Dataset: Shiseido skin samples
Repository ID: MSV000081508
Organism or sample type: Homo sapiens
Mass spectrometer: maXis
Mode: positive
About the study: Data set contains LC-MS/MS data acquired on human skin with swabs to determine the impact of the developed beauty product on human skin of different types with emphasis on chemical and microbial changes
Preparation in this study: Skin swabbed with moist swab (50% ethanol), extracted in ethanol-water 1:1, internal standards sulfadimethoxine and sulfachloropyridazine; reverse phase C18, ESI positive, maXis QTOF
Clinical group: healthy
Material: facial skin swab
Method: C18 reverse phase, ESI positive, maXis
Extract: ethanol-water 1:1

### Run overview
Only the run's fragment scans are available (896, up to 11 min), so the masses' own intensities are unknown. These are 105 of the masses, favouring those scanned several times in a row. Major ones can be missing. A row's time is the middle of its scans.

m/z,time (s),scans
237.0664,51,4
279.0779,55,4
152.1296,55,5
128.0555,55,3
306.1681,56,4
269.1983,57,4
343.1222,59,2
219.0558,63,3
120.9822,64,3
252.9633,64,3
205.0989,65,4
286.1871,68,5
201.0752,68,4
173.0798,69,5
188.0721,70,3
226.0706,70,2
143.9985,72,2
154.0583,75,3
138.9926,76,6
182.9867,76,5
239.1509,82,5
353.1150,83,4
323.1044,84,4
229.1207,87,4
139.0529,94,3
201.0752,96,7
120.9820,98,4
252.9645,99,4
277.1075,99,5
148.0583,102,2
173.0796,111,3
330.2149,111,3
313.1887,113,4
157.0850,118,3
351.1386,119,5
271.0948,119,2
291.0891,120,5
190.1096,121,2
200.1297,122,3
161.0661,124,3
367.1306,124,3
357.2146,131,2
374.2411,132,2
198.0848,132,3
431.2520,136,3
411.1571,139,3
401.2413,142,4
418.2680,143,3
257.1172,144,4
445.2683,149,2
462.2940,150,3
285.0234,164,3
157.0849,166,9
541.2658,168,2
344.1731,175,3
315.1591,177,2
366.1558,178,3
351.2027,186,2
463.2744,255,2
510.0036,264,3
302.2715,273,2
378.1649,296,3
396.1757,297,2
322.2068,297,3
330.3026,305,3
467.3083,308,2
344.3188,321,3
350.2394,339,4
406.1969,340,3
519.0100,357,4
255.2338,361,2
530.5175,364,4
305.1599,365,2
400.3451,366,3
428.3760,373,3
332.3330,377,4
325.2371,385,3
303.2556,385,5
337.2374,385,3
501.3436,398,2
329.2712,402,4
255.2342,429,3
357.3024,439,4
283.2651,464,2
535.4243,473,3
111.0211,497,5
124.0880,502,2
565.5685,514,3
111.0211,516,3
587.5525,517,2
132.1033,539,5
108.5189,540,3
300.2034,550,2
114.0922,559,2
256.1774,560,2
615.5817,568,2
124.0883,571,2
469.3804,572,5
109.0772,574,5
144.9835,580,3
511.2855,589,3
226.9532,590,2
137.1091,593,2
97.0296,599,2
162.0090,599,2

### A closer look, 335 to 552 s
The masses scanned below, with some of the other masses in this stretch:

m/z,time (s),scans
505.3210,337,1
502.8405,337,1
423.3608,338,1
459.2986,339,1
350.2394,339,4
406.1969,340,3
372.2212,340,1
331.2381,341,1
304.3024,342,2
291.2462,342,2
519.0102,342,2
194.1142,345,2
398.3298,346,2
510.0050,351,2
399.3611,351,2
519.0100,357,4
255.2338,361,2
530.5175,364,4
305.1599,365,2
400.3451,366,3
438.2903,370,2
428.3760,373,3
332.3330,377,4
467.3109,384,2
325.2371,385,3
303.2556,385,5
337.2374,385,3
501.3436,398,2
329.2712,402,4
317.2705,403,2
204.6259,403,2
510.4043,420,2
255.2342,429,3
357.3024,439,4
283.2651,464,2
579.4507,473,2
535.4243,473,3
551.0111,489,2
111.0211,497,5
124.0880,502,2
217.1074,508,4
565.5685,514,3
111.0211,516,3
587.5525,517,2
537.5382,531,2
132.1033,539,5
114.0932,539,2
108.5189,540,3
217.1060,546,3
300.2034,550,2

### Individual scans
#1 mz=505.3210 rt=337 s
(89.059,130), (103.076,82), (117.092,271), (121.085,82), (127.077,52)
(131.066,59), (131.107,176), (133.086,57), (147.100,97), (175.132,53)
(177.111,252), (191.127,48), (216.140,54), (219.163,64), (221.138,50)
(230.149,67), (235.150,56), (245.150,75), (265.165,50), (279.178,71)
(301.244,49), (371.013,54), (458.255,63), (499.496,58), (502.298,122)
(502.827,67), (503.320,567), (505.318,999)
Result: Low-mass fragments fit 121.085 C5H13O3+, 89.059 C4H9O2+. Commonly read as 89.059 (polyethylene glycol unit), though other structures fit. No confident formula. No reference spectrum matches.

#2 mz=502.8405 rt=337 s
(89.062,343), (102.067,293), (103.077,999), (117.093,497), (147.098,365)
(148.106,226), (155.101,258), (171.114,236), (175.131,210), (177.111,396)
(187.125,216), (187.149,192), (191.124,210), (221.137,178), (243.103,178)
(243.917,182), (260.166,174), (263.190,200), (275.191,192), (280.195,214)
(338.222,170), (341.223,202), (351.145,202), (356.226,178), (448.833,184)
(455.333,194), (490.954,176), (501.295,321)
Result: Low-mass fragments fit 117.093 C6H13O2+, 89.062 C4H9O2+. Commonly read as 89.062 (polyethylene glycol unit), though other structures fit. No confident formula. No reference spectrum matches.

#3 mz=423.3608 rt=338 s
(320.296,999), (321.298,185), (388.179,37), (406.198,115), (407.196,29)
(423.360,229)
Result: Tentative composition C25H47N2O3+. This scan alone may not settle the call.
Candidates for C25H46N2O3 [M+H]+, with the chance of each: CCCCCC=CCC=CCCCCCCCC(=O)NCCC[N+](C)(C)CC(=O)[O-], p=0.28; other, p=0.72
Assigned peaks: 423.360 C25H47N2O3+ precursor; 320.296 C21H38NO+ (C4H9NO2 lost)

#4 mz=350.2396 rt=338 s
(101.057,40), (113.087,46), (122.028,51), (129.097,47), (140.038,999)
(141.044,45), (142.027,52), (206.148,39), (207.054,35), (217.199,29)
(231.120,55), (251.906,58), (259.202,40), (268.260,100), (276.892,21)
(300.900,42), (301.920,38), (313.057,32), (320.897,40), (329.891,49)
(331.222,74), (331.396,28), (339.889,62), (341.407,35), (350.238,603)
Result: [M+H]+ of C17H35NO4S; a weak lead is 2-[methyl(tetradecanoyl)amino]ethanesulfonic acid, CCCCCCCCCCCCCC(=O)N(C)CCS(=O)(=O)O or something close to it. Likely class: Fatty Acyls. This scan alone may not settle the call.
Assigned peaks: 350.238 C17H36NO4S+ precursor; 140.038 C3H10NO3S+; 122.028 C3H8NO2S+

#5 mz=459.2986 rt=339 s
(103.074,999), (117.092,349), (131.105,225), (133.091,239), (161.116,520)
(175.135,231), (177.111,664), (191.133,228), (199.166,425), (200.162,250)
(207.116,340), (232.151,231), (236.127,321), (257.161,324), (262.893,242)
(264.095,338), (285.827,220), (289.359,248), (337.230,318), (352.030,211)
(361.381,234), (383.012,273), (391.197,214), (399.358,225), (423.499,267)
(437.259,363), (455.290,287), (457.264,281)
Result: Tentative composition C22H44NaO8+. Another ion of the same compound would help confirm this.

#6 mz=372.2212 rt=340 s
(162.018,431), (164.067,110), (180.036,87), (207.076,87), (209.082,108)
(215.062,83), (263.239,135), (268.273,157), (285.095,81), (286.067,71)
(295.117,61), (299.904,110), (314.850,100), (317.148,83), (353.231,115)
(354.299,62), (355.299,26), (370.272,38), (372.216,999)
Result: Comes out with scan 4, and together they fit one molecule, C17H35NO4S, as [M+H]+ there and [M+Na]+ here. So this ion is probably C17H35NNaO4S+.

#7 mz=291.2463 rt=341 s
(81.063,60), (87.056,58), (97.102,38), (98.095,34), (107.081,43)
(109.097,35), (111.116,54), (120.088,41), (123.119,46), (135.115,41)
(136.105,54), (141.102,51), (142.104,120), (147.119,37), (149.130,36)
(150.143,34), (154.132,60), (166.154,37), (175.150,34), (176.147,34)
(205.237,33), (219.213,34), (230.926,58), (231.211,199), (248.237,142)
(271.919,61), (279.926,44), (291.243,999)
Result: Low-mass fragments fit 123.119 C9H15+, 97.102 C7H13+, 87.056 C3H7N2O+. No confident formula. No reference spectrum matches.

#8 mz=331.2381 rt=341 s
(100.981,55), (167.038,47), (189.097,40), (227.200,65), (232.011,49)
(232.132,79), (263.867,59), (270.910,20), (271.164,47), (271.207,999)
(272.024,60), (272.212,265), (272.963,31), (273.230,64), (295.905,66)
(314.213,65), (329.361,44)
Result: Tentative composition C20H31N2O2+.
Assigned peaks: 314.213 C20H28NO2+ (NH3 lost); 273.230 C18H29N2+ (C2H2O2 lost); 271.207 C19H27O+ (CH4N2O lost); 232.132 C14H18NO2+ (C6H13N lost); 227.200 C14H27O2+ (C6H4N2 lost)

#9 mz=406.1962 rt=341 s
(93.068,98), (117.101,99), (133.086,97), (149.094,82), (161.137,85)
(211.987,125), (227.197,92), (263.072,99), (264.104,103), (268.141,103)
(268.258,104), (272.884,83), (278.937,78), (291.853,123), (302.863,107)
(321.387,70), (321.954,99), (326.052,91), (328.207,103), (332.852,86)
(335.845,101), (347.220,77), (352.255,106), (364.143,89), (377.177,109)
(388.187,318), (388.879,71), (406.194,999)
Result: Losses from the precursor: H2O to 388.187. Low-mass fragments fit 117.101 C5H13N2O+. No confident formula. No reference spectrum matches.

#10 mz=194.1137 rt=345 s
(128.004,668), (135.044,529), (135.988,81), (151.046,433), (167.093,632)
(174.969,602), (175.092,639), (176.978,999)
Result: Likely inorganic or metal-containing ion. This scan alone may not settle the call.

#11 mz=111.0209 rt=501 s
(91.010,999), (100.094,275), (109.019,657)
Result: Tentative composition C2H8O3P+.

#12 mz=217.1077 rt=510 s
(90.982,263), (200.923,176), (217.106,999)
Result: Likely inorganic or metal-containing ion. This scan alone may not settle the call.

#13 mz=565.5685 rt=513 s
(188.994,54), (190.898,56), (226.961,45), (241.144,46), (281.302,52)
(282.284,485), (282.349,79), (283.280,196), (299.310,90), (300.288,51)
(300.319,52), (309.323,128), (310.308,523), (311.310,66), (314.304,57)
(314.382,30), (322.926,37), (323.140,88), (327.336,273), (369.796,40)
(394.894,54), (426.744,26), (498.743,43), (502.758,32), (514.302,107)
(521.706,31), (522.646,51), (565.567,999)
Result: Tentative composition C36H73N2O2+.

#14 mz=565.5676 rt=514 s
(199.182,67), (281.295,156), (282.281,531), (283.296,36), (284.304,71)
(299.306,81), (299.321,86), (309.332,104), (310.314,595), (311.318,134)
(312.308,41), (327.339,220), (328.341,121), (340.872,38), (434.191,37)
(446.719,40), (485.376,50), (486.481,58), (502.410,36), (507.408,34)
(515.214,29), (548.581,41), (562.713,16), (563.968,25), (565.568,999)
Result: [M+H]+ of C36H72N2O2; probably N-[2-(hexadecanoylamino)ethyl]octadecanamide, CCCCCCCCCCCCCCCCCC(=O)NCCNC(=O)CCCCCCCCCCCCCCC or a near isomer.
Assigned peaks: 565.568 C36H73N2O2+ precursor; 327.339 C20H43N2O+; 310.314 C20H40NO+; 299.306 C18H39N2O+; 282.281 C18H36NO+; 281.295 C18H37N2+; 199.182 C11H23N2O+

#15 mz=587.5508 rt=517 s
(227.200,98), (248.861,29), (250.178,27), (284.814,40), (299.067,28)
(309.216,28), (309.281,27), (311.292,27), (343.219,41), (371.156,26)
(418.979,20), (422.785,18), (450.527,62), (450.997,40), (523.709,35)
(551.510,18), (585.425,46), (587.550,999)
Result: Elutes with scan 14, and together they fit one molecule, C36H72N2O2, as [M+H]+ there and [M+Na]+ here. The ion is then C36H72N2NaO2+.

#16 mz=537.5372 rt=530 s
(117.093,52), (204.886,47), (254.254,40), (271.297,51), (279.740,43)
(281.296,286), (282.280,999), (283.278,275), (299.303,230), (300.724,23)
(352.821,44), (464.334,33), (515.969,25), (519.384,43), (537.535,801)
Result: [M+H]+ of C34H68N2O2; a weak lead is N-[2-(hexadecanoylamino)ethyl]hexadecanamide, CCCCCCCCCCCCCCCC(=O)NCCNC(=O)CCCCCCCCCCCCCCC or something close to it. Likely class: Fatty Acyls.
Assigned peaks: 537.535 C34H69N2O2+ precursor; 299.303 C18H39N2O+; 283.278 C17H35N2O+; 282.280 C18H36NO+; 281.296 C18H37N2+; 271.297 C18H39O+

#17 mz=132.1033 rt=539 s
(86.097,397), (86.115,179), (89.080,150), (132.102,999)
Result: Ion C6H14NO2+, likely [M+H]+ of C6H13NO2; structure open.
Candidates for C6H13NO2 [M+H]+, with the chance of each: Leucine, CC(C)CC(N)C(=O)O, p=0.21; other, p=0.79
Assigned peaks: 132.102 C6H14NO2+ precursor; 86.097 C5H12N+ (CH2O2 lost)

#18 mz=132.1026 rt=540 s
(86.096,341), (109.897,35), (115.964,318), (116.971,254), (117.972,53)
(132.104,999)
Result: Ion C6H14NO2+, likely [M+H]+ of C6H13NO2; structure open.

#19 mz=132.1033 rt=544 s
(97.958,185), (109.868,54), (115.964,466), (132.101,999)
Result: Ion formula C6H14NO2+; adduct and structure open. This scan alone may not settle the call.

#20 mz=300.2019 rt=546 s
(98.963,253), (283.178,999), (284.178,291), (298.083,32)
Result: [M+NH4]+ of C12H26O7, probably Hexaethylene glycol, OCCOCCOCCOCCOCCOCCO. This scan alone may not settle the call.
Candidates for C12H26O7 [M+NH4]+, with the chance of each: Hexaethylene glycol, OCCOCCOCCOCCOCCOCCO, p=0.79; other, p=0.21
Assigned peaks: 283.178 C12H27O7+ (NH3 lost)

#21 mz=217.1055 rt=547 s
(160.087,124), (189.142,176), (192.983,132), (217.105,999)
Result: Likely inorganic or metal-containing ion. This scan alone may not settle the call.

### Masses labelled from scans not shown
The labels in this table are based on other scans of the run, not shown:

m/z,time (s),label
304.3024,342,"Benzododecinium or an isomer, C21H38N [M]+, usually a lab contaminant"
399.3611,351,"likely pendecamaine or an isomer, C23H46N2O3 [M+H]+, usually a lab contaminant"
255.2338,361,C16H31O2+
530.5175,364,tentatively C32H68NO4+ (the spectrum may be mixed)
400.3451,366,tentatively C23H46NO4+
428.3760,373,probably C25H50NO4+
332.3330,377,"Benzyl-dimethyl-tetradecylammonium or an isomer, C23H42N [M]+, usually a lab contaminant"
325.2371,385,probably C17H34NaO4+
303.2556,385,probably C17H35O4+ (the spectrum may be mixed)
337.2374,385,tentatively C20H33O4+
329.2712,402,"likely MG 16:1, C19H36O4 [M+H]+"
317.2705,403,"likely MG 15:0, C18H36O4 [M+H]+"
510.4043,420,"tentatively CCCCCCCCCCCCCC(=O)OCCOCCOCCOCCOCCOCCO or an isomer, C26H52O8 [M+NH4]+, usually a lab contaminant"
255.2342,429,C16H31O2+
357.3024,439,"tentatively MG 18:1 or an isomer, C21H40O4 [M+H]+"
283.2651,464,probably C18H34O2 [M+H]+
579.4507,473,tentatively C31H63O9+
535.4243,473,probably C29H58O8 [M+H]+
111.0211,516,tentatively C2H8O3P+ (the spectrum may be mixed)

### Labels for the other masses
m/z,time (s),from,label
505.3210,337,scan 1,unknown
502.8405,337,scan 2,unknown
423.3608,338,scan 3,tentatively C25H47N2O3+
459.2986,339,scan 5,tentatively C22H44NaO8+
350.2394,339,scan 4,"tentatively 2-[methyl(tetradecanoyl)amino]ethanesulfonic acid or an isomer, C17H35NO4S [M+H]+"
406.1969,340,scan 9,unknown
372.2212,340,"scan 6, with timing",probably [M+Na]+ of the molecule that gives 350.2394 (C17H35NO4S)
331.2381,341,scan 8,tentatively C20H31N2O2+
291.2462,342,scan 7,unknown
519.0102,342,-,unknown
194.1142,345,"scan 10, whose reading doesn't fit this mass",unknown
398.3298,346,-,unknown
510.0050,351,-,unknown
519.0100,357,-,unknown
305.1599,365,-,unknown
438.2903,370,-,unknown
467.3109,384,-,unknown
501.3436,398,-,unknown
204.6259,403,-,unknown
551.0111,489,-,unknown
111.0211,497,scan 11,tentatively C2H8O3P+
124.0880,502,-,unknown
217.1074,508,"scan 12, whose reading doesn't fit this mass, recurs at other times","unknown (perhaps background, or a peak's tail)"
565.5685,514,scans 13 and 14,"likely N-[2-(hexadecanoylamino)ethyl]octadecanamide or an isomer, C36H72N2O2 [M+H]+, usually a lab contaminant"
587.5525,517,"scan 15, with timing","probably [M+Na]+ of the molecule that gives 565.5685 (likely N-[2-(hexadecanoylamino)ethyl]octadecanamide or an isomer), usually a lab contaminant"
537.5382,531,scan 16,"tentatively N-[2-(hexadecanoylamino)ethyl]hexadecanamide or an isomer, C34H68N2O2 [M+H]+, usually a lab contaminant"
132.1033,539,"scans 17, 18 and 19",probably C6H13NO2 [M+H]+
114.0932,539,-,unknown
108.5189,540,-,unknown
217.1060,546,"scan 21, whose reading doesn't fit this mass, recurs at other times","unknown (perhaps background, or a peak's tail)"
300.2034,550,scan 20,"likely Hexaethylene glycol, C12H26O7 [M+NH4]+, usually a lab contaminant"

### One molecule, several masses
- At 339 s, 2 masses probably come from one molecule, tentatively 2-[methyl(tetradecanoyl)amino]ethanesulfonic acid or an isomer (C17H35NO4S): 350.2394 [M+H]+ and 372.2212 [M+Na]+.
- At 514 s, 2 masses probably come from one molecule, likely N-[2-(hexadecanoylamino)ethyl]octadecanamide or an isomer (C36H72N2O2), usually a lab contaminant: 565.5685 [M+H]+ and 587.5525 [M+Na]+.